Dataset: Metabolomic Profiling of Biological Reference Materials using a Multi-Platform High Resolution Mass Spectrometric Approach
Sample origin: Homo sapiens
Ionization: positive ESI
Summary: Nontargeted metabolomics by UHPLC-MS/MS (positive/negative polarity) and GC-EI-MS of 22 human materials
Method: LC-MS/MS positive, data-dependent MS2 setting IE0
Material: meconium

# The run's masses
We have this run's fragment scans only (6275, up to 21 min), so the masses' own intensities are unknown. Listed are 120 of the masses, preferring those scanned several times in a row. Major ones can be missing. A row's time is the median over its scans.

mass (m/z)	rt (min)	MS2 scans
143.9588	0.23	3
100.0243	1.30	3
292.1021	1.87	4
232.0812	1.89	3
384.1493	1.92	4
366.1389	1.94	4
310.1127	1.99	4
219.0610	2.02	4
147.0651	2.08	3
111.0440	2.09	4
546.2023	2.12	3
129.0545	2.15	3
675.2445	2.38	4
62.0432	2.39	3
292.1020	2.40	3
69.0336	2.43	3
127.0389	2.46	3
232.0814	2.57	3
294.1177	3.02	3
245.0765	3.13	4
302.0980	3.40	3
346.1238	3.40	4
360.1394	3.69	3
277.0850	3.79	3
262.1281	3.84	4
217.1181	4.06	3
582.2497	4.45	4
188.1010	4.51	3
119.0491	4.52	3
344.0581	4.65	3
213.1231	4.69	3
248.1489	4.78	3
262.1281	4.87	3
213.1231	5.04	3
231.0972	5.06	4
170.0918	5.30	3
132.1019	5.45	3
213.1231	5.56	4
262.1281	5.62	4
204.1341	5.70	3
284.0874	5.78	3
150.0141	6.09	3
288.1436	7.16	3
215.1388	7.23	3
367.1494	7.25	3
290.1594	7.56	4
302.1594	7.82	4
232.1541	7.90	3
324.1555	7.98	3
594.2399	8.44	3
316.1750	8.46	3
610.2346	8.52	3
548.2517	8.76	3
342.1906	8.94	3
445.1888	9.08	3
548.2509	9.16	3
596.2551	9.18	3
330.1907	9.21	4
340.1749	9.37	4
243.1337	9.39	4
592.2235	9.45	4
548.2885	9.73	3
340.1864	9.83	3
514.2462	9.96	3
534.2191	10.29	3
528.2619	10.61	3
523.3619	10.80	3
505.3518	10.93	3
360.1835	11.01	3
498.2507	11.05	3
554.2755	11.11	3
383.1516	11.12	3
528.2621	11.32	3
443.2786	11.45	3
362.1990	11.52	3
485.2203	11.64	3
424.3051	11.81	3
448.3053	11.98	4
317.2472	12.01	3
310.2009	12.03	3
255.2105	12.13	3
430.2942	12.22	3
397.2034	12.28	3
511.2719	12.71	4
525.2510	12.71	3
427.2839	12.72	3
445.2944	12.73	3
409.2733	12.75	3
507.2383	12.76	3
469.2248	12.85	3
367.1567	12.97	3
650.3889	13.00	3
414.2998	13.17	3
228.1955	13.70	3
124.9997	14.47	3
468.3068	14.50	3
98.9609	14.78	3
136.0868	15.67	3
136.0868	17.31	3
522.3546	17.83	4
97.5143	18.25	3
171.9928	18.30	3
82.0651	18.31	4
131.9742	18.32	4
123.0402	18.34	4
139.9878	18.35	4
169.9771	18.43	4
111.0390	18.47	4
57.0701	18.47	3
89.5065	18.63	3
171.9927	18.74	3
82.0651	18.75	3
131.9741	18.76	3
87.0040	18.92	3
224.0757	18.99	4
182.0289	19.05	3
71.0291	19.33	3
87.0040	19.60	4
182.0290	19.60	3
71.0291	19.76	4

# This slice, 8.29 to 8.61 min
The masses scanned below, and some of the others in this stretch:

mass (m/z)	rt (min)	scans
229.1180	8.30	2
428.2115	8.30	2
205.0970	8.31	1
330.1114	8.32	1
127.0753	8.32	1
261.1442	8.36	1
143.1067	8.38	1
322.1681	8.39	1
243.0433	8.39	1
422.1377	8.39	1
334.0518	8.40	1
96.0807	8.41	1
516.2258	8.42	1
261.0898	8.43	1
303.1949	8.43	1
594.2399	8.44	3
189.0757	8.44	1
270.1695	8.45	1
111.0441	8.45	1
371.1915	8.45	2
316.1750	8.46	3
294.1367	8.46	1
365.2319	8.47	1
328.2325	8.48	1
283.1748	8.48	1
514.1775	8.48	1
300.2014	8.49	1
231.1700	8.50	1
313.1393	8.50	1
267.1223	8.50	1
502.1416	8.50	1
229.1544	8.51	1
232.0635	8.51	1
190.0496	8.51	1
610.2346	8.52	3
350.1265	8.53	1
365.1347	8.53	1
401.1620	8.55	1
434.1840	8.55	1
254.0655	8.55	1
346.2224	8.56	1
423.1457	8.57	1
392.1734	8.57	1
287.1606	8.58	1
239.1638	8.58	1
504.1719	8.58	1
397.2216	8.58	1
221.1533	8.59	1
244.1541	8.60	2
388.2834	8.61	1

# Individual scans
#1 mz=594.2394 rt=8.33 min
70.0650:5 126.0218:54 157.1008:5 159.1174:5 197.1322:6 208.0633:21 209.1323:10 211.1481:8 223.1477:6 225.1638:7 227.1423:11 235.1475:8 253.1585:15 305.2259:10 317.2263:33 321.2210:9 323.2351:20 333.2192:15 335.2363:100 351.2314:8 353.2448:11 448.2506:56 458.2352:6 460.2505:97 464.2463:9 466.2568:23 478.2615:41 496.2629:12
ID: Ion C26H44NO10S2+, likely [M+H]+ of C26H43NO10S2; structure open. Likely class: Steroids and steroid derivatives.
Peak assignments:
- 466.2568: C25H38O8+•
- 464.2463: C25H38NO5S+
- 460.2505: C23H40O7S+•
- 448.2506: C25H38NO4S+
- 351.2314: C24H31O2+
- 335.2363: C24H31O+
- 321.2210: C23H29O+
- 317.2263: C24H29+
- 305.2259: C23H29+
- 253.1585: C18H21O+
- 235.1475: C18H19+
- 227.1423: C16H19O+
- 225.1638: C17H21+
- 223.1477: C17H19+
- 211.1481: C16H19+
- 209.1323: C16H17+
- 208.0633: C7H14NO4S+
- 197.1322: C15H17+
- 159.1174: C12H15+
- 157.1008: C12H13+
- 126.0218: C2H8NO3S+
- 70.0650: C4H8N+

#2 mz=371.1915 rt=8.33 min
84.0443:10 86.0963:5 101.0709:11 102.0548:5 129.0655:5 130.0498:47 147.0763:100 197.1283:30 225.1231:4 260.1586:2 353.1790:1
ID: Ion C16H27N4O6+, likely [M+H]+ of C16H26N4O6; structure open. Likely class: Carboxylic acids and derivatives.
Peak assignments:
- 225.1231: C11H17N2O3+
- 197.1283: C10H17N2O2+
- 147.0763: C5H11N2O3+
- 130.0498: C5H8NO3+
- 129.0655: C5H9N2O2+
- 102.0548: C4H8NO2+
- 101.0709: C4H9N2O+
- 86.0963: C5H12N+
- 84.0443: C4H6NO+
Chance of each structure for C16H26N4O6 [M+H]+:
- CC(C)CC(NC(=O)C1CCC(=O)N1)C(=O)NC(CCC(N)=O)C(=O)O (in silico) (7%)
- CCC(C)C(NC(=O)C1CCC(=O)N1)C(=O)NC(CCC(N)=O)C(=O)O (in silico) (5%)
- not listed (88%)

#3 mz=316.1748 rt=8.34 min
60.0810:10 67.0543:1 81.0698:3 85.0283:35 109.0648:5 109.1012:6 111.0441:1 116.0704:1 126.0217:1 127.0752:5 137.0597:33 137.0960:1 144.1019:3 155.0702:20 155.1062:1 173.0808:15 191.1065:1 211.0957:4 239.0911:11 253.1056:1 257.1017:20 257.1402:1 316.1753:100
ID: CAR 8:2;O2, C15H25NO6, [M+H]+; acylcarnitine by its class-specific fragments.
Peak assignments:
- 316.1753: C15H26NO6+ (precursor)
- 257.1017: C12H17O6+ (C3H9N lost)
- 239.0911: C12H15O5+
- 211.0957: C11H15O4+
- 173.0808: C8H13O4+
- 155.0702: C8H11O3+
- 144.1019: C7H14NO2+
- 137.0597: C8H9O2+
- 127.0752: C7H11O2+
- 109.1012: C8H13+
- 109.0648: C7H9O+
- 85.0283: C4H5O2+
- 81.0698: C6H9+
- 60.0810: C3H10N+

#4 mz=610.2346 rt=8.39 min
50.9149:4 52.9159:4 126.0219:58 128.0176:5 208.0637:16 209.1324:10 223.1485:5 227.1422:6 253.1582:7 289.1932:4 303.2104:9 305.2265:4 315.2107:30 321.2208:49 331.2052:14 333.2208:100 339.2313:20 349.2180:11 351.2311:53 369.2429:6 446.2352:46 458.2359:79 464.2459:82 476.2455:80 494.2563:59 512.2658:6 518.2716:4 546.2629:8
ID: Ion C26H44NO11S2+, likely [M+H]+ of C26H43NO11S2; structure open. Likely class: Steroids and steroid derivatives.
Peak assignments:
- 512.2658: C26H42NO7S+ (H2O4S lost)
- 476.2455: C23H40O8S+•
- 464.2459: C25H38NO5S+
- 446.2352: C25H36NO4S+
- 369.2429: C24H33O3+
- 351.2311: C24H31O2+
- 339.2313: C23H31O2+
- 333.2208: C24H29O+
- 331.2052: C24H27O+
- 321.2208: C23H29O+
- 315.2107: C24H27+
- 303.2104: C23H27+
- 253.1582: C18H21O+
- 227.1422: C16H19O+
- 223.1485: C17H19+
- 209.1324: C16H17+
- 208.0637: C7H14NO4S+
- 126.0219: C2H8NO3S+

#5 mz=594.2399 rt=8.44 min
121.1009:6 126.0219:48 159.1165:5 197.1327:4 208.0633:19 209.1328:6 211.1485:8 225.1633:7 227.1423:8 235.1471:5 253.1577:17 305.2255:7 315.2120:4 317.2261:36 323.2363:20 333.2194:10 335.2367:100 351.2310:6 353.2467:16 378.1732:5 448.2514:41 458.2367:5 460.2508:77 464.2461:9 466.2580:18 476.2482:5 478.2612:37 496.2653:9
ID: Ion C26H44NO10S2+, likely [M+H]+ of C26H43NO10S2; structure open. Likely class: Steroids and steroid derivatives.
Peak assignments:
- 464.2461: C25H38NO5S+
- 448.2514: C25H38NO4S+
- 378.1732: C20H28NO4S+
- 353.2467: C24H33O2+
- 351.2310: C24H31O2+
- 335.2367: C24H31O+
- 323.2363: C23H31O+
- 317.2261: C24H29+
- 305.2255: C23H29+
- 253.1577: C18H21O+
- 235.1471: C18H19+
- 227.1423: C16H19O+
- 225.1633: C17H21+
- 211.1485: C16H19+
- 209.1328: C16H17+
- 208.0633: C7H14NO4S+
- 197.1327: C15H17+
- 159.1165: C12H15+
- 126.0219: C2H8NO3S+
- 121.1009: C9H13+

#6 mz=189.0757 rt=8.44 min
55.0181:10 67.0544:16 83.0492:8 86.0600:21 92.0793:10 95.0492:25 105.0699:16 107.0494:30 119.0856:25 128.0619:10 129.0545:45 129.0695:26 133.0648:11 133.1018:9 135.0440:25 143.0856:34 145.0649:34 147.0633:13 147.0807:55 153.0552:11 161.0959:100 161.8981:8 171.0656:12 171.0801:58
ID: Composition C8H13O5+; not identified further. This scan alone may not settle the call.

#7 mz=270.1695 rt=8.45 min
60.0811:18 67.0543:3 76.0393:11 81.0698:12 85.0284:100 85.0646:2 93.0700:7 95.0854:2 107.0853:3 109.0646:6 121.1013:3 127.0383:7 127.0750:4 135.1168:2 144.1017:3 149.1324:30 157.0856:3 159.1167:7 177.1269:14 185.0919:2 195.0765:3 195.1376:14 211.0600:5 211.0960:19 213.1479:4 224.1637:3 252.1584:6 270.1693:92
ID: CAR 7:2, C14H23NO4, [M+H]+; acylcarnitine by its class-specific fragments.
Peak assignments:
- 270.1693: C14H24NO4+ (precursor)
- 252.1584: C14H22NO3+ (H2O lost)
- 211.0960: C11H15O4+ (C3H9N lost)
- 195.1376: C12H19O2+ (C2H5NO2 lost)
- 177.1269: C12H17O+ (C2H7NO3 lost)
- 159.1167: C12H15+
- 149.1324: C11H17+
- 127.0750: C7H11O2+
- 127.0383: C6H7O3+
- 109.0646: C7H9O+
- 93.0700: C7H9+
- 85.0284: C4H5O2+
- 81.0698: C6H9+
- 76.0393: C2H6NO2+
- 60.0811: C3H10N+

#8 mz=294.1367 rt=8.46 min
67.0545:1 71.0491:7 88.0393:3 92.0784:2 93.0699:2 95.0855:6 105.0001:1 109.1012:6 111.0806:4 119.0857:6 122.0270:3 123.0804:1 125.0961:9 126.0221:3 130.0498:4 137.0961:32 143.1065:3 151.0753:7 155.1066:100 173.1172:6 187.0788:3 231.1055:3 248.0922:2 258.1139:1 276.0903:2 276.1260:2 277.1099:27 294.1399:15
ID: Composition C12H24NO5S+; not identified further.
Peak assignments:
- 294.1399: C12H24NO5S+ (precursor)
- 277.1099: C12H21O5S+ (NH3 lost)
- 173.1172: C9H17O3+
- 155.1066: C9H15O2+
- 151.0753: C9H11O2+
- 137.0961: C9H13O+
- 125.0961: C8H13O+
- 119.0857: C9H11+
- 109.1012: C8H13+
- 95.0855: C7H11+
- 71.0491: C4H7O+

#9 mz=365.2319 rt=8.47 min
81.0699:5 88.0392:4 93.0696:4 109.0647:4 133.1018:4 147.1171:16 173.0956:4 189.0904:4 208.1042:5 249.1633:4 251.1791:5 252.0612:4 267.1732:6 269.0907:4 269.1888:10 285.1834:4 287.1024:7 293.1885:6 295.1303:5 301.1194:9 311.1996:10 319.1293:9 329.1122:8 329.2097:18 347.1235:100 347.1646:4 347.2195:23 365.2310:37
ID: Ion C21H33O5+, likely [M+H]+ of C21H32O5; structure open.

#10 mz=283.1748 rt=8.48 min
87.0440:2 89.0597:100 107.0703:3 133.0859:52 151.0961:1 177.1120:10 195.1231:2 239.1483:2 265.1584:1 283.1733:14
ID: Putatively Hexaethylene glycol (C12H26O7, [M+H]+): OCCOCCOCCOCCOCCOCCO. Compound class: Organic oxygen compounds / Organooxygen compounds.
Peak assignments:
- 283.1733: C12H27O7+ (precursor)
- 239.1483: C10H23O6+ (C2H4O lost)
- 195.1231: C8H19O5+ (C4H8O2 lost)
- 177.1120: C8H17O4+
- 151.0961: C6H15O4+
- 133.0859: C6H13O3+
- 89.0597: C4H9O2+
- 87.0440: C4H7O2+

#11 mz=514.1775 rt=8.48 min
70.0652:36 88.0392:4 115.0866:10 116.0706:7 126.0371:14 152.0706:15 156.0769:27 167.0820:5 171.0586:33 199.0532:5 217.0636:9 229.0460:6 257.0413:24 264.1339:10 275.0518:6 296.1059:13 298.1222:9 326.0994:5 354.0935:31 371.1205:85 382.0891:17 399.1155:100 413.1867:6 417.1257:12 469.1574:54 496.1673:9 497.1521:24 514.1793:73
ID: Ion C21H32N5O6S2+, likely [M+H]+ of C21H31N5O6S2; structure open. Likely class: Polypeptides.
Peak assignments:
- 514.1793: C21H32N5O6S2+ (precursor)
- 497.1521: C21H29N4O6S2+ (NH3 lost)
- 496.1673: C21H30N5O5S2+ (H2O lost)
- 469.1574: C20H29N4O5S2+ (CH3NO lost)
- 417.1257: C16H25N4O5S2+ (C5H7NO lost)
- 399.1155: C16H23N4O4S2+
- 382.0891: C16H20N3O4S2+
- 371.1205: C15H23N4O3S2+
- 354.0935: C15H20N3O3S2+
- 326.0994: C14H20N3O2S2+
- 298.1222: C13H20N3O3S+
- 296.1059: C13H18N3O3S+
- 264.1339: C13H18N3O3+
- 217.0636: C8H13N2O3S+
- 171.0586: C7H11N2OS+
- 167.0820: C8H11N2O2+
- 156.0769: C6H10N3O2+
- 152.0706: C8H10NO2+
- 126.0371: C6H8NS+
- 116.0706: C5H10NO2+
- 115.0866: C5H11N2O+
- 88.0392: C3H6NO2+
- 70.0652: C4H8N+
Chance of each structure for C21H31N5O6S2 [M+H]+:
- NC1CSSCC(C(=O)N2CCCC2C(=O)O)NC(=O)C2CCCN2C(=O)C2CCCN2C1=O (in silico) (15%)
- not listed (85%)

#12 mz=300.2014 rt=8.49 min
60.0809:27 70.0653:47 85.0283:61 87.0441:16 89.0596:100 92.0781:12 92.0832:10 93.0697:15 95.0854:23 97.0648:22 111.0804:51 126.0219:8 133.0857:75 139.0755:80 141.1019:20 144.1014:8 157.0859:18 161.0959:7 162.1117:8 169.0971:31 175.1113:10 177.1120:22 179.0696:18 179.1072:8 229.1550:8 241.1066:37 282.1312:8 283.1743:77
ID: Elutes with scan 10, and together they fit one molecule, C12H26O7, as [M+H]+ there and [M+NH4]+ here. That would make the ion C12H30NO7+.
Peak assignments:
- 283.1743: C12H27O7+ (NH3 lost)
- 162.1117: C7H16NO3+
- 161.0959: C11H13O+
- 157.0859: C8H13O3+
- 139.0755: C8H11O2+
- 133.0857: C6H13O3+
- 111.0804: C7H11O+
- 97.0648: C6H9O+
- 95.0854: C7H11+
- 93.0697: C7H9+
- 89.0596: C4H9O2+
- 87.0441: C4H7O2+
- 85.0283: C4H5O2+

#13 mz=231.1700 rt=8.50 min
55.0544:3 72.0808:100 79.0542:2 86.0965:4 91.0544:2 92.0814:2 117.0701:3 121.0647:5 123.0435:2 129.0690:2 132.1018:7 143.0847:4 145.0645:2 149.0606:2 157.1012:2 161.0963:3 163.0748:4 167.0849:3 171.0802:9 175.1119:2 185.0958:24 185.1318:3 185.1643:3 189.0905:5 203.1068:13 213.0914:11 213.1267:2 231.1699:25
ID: [M+H]+ of C11H22N2O3; a weak lead is Valylleucine, CC(C)CC(NC(=O)C(N)C(C)C)C(=O)O or something close to it. Likely class: Carboxylic acids and derivatives.
Peak assignments:
- 231.1699: C11H23N2O3+ (precursor)
- 132.1018: C6H14NO2+ (C5H9NO lost)
- 121.0647: C8H9O+
- 72.0808: C4H10N+
Chance of each structure for C11H22N2O3 [M+H]+:
- Valylleucine, CC(C)CC(NC(=O)C(N)C(C)C)C(=O)O (45%)
- ValylIsoleucine, CCC(C)C(NC(=O)C(N)C(C)C)C(=O)O (8%)
- not listed (47%)

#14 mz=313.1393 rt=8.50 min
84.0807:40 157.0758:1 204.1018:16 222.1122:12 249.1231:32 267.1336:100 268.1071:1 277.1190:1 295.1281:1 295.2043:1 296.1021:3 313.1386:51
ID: Ion C14H21N2O6+, likely [M+H]+ of C14H20N2O6; structure open. Likely class: Carboxylic acids and derivatives.
Peak assignments:
- 313.1386: C14H21N2O6+ (precursor)
- 267.1336: C13H19N2O4+ (CH2O2 lost)
- 249.1231: C13H17N2O3+ (CH2O2 + H2O lost)
- 222.1122: C12H16NO3+ (C2H5NO3 lost)
- 204.1018: C12H14NO2+
- 84.0807: C5H10N+

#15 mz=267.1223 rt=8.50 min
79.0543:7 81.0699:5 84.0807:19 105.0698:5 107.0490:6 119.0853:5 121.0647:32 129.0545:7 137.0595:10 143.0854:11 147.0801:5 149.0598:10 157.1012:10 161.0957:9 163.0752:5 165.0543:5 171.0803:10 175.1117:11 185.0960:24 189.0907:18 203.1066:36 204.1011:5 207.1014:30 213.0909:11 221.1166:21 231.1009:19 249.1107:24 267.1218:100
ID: Neutral losses: CH2O2 to 221.1166, C2H4O2 to 207.1014, CH2O2 + H2O to 203.1066, C6H10O4 to 121.0647. Low-mass fragments fit 157.1012 C12H13+, 143.0854 C11H11+, 129.0545 C6H9O3+, 121.0647 C8H9O+, 119.0853 C9H11+, 107.0490 C7H7O+, 105.0698 C8H9+, 84.0807 C5H10N+, 81.0699 C6H9+, 79.0543 C6H7+. Possible markers: 84.0807 (lysine or pipecolate immonium). No formula scored well. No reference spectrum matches.

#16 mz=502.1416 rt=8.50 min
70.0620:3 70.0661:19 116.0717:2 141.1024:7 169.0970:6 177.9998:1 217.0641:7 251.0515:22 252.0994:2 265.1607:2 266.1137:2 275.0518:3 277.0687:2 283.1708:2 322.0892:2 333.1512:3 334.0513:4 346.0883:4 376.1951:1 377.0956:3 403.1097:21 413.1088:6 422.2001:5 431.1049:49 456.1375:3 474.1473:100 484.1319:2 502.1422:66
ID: Neutral losses: CO to 474.1473. Low-mass fragments fit 169.0970 C8H13N2O2+, 141.1024 C7H13N2O+. No formula scored well. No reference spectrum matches.

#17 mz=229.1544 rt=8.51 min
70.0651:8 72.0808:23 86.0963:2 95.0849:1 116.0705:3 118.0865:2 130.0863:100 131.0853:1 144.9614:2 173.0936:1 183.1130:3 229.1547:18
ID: Ion C11H21N2O3+, likely [M+H]+ of C11H20N2O3; structure open. Likely class: Carboxylic acids and derivatives.
Peak assignments:
- 229.1547: C11H21N2O3+ (precursor)
- 130.0863: C6H12NO2+ (C5H9NO lost)
- 72.0808: C4H10N+
- 70.0651: C4H8N+

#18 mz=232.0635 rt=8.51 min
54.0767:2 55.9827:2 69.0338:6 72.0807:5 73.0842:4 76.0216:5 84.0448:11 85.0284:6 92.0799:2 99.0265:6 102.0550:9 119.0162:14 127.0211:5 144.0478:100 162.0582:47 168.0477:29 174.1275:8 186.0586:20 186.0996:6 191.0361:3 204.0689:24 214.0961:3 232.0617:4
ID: Composition C9H14NO4S+; not identified further. Likely class: Carboxylic acids and derivatives.
Peak assignments:
- 232.0617: C9H14NO4S+ (precursor)
- 204.0689: C8H14NO3S+ (CO lost)
- 186.0586: C8H12NO2S+ (CH2O2 lost)
- 168.0477: C8H10NOS+ (CH2O2 + H2O lost)
- 162.0582: C6H12NO2S+ (C3H2O2 lost)
- 144.0478: C6H10NOS+ (C3H4O3 lost)
- 127.0211: C6H7OS+
- 119.0162: C4H7O2S+
- 102.0550: C4H8NO2+
- 99.0265: C5H7S+
- 85.0284: C4H5O2+
- 84.0448: C4H6NO+
- 76.0216: C2H6NS+
- 72.0807: C4H10N+
- 69.0338: C4H5O+
Chance of each structure for C9H15NO5S [M+H-H2O]+:
- CC(=O)NC(CSCC(C)C(=O)O)C(=O)O (18%)
- 3-[(2R)-2-acetamido-2-carboxyethyl]sulfanylbutanoic acid, CC(=O)NC(CSC(C)CC(=O)O)C(=O)O (3%)
- CC(=O)NC(CSCCCC(=O)O)C(=O)O (in silico) (3%)
- not listed (76%)

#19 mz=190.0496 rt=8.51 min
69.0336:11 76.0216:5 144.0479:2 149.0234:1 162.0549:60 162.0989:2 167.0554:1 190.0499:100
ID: Ion C10H8NO3+, likely [M+H]+ of C10H7NO3; structure open.
Peak assignments:
- 190.0499: C10H8NO3+ (precursor)
- 162.0549: C9H8NO2+ (CO lost)
- 69.0336: C4H5O+
Chance of each structure for C10H7NO3 [M+H]+:
- Kynurenic acid, O=C(O)c1cc(=O)c2ccccc2[nH]1 (33%)
- 8-hydroxy-2-quinolinecarboxylic acid, O=C(O)c1ccc2cccc(O)c2n1 (5%)
- not listed (62%)

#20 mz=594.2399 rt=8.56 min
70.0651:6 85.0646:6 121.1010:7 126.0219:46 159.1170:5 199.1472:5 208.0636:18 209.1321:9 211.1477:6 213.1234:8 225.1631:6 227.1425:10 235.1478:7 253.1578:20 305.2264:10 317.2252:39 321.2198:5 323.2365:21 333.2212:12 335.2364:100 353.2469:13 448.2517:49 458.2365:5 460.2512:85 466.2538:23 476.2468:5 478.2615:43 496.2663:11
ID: Ion C26H44NO10S2+, likely [M+H]+ of C26H43NO10S2; structure open. Likely class: Steroids and steroid derivatives.
Peak assignments:
- 496.2663: C26H40O9+•
- 448.2517: C25H38NO4S+
- 353.2469: C24H33O2+
- 335.2364: C24H31O+
- 333.2212: C24H29O+
- 323.2365: C23H31O+
- 321.2198: C23H29O+
- 317.2252: C24H29+
- 305.2264: C23H29+
- 253.1578: C18H21O+
- 235.1478: C18H19+
- 227.1425: C16H19O+
- 225.1631: C17H21+
- 211.1477: C16H19+
- 209.1321: C16H17+
- 208.0636: C7H14NO4S+
- 199.1472: C15H19+
- 159.1170: C12H15+
- 126.0219: C2H8NO3S+
- 121.1010: C9H13+
- 85.0646: C5H9O+
- 70.0651: C4H8N+

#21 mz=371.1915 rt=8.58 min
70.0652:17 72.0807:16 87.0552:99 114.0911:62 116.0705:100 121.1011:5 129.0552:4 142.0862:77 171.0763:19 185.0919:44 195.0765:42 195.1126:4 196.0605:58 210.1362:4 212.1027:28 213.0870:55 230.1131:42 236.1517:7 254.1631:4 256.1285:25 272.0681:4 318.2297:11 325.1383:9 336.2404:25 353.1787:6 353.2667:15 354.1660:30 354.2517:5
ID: Ion C16H27N4O6+, likely [M+H]+ of C16H26N4O6; structure open.
Peak assignments:
- 354.1660: C16H24N3O6+ (NH3 lost)
- 325.1383: C15H21N2O6+ (CH6N2 lost)
- 256.1285: C11H18N3O4+
- 230.1131: C9H16N3O4+
- 213.0870: C9H13N2O4+
- 212.1027: C9H14N3O3+
- 196.0605: C9H10NO4+
- 195.0765: C9H11N2O3+
- 185.0919: C8H13N2O3+
- 171.0763: C7H11N2O3+
- 142.0862: C7H12NO2+
- 129.0552: C6H9O3+
- 121.1011: C9H13+
- 116.0705: C5H10NO2+
- 114.0911: C6H12NO+
- 87.0552: C3H7N2O+
- 72.0807: C4H10N+
- 70.0652: C4H8N+
Chance of each structure for C16H26N4O6 [M+H]+:
- CC(=O)NC(C(=O)NC(CC(N)=O)C(=O)N1CCCC1C(=O)O)C(C)C (in silico) (10%)
- not listed (90%)

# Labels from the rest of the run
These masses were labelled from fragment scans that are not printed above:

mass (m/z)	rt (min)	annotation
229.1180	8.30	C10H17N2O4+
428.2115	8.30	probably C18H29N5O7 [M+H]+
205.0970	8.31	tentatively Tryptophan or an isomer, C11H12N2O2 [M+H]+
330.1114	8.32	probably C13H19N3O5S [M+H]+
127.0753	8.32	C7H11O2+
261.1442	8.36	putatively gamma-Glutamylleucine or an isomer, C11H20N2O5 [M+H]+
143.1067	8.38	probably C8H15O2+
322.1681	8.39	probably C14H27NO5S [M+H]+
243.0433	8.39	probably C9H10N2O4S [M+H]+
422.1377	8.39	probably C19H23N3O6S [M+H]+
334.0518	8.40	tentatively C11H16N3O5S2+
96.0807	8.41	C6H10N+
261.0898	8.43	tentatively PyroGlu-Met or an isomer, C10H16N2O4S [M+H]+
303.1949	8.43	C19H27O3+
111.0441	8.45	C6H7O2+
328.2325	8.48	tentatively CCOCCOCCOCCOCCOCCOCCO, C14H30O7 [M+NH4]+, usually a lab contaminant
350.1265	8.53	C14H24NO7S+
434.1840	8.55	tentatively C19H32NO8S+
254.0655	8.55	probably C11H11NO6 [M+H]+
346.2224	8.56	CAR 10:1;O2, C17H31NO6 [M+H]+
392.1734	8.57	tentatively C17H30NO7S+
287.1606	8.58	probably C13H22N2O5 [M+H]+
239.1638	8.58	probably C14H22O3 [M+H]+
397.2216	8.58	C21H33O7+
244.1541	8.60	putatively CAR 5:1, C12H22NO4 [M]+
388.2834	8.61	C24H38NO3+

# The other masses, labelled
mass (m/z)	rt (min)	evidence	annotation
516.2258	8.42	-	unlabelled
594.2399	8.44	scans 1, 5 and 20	probably C26H43NO10S2 [M+H]+
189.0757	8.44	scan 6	probably C8H13O5+
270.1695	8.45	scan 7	CAR 7:2, C14H23NO4 [M+H]+
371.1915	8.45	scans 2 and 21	probably C16H26N4O6 [M+H]+
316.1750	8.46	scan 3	CAR 8:2;O2, C15H25NO6 [M+H]+
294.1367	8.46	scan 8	C12H24NO5S+
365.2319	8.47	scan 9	probably C21H32O5 [M+H]+
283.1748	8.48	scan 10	putatively Hexaethylene glycol, C12H26O7 [M+H]+, usually a lab contaminant
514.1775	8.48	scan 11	probably C21H31N5O6S2 [M+H]+
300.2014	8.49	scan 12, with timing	probably [M+NH4]+ of the molecule that gives 283.1748 (putatively Hexaethylene glycol), usually a lab contaminant
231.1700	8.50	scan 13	tentatively Valylleucine or an isomer, C11H22N2O3 [M+H]+
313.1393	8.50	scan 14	probably C14H20N2O6 [M+H]+
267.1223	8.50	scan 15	unlabelled
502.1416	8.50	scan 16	unlabelled
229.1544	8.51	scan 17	probably C11H20N2O3 [M+H]+
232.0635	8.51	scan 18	C9H14NO4S+
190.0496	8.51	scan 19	probably C10H7NO3 [M+H]+
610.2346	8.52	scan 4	probably C26H43NO11S2 [M+H]+
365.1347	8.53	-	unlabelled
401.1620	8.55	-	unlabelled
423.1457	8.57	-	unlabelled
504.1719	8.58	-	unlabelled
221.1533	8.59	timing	probably [M+H-H2O]+ of the molecule that gives 239.1638 (C14H22O3)

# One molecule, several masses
- At 8.48 min, 2 masses probably come from one molecule, putatively Hexaethylene glycol (C12H26O7), usually a lab contaminant: 283.1748 [M+H]+ and 300.2014 [M+NH4]+.
- At 8.58 min, 2 masses probably come from one molecule, C14H22O3: 239.1638 [M+H]+ and 221.1533 [M+H-H2O]+.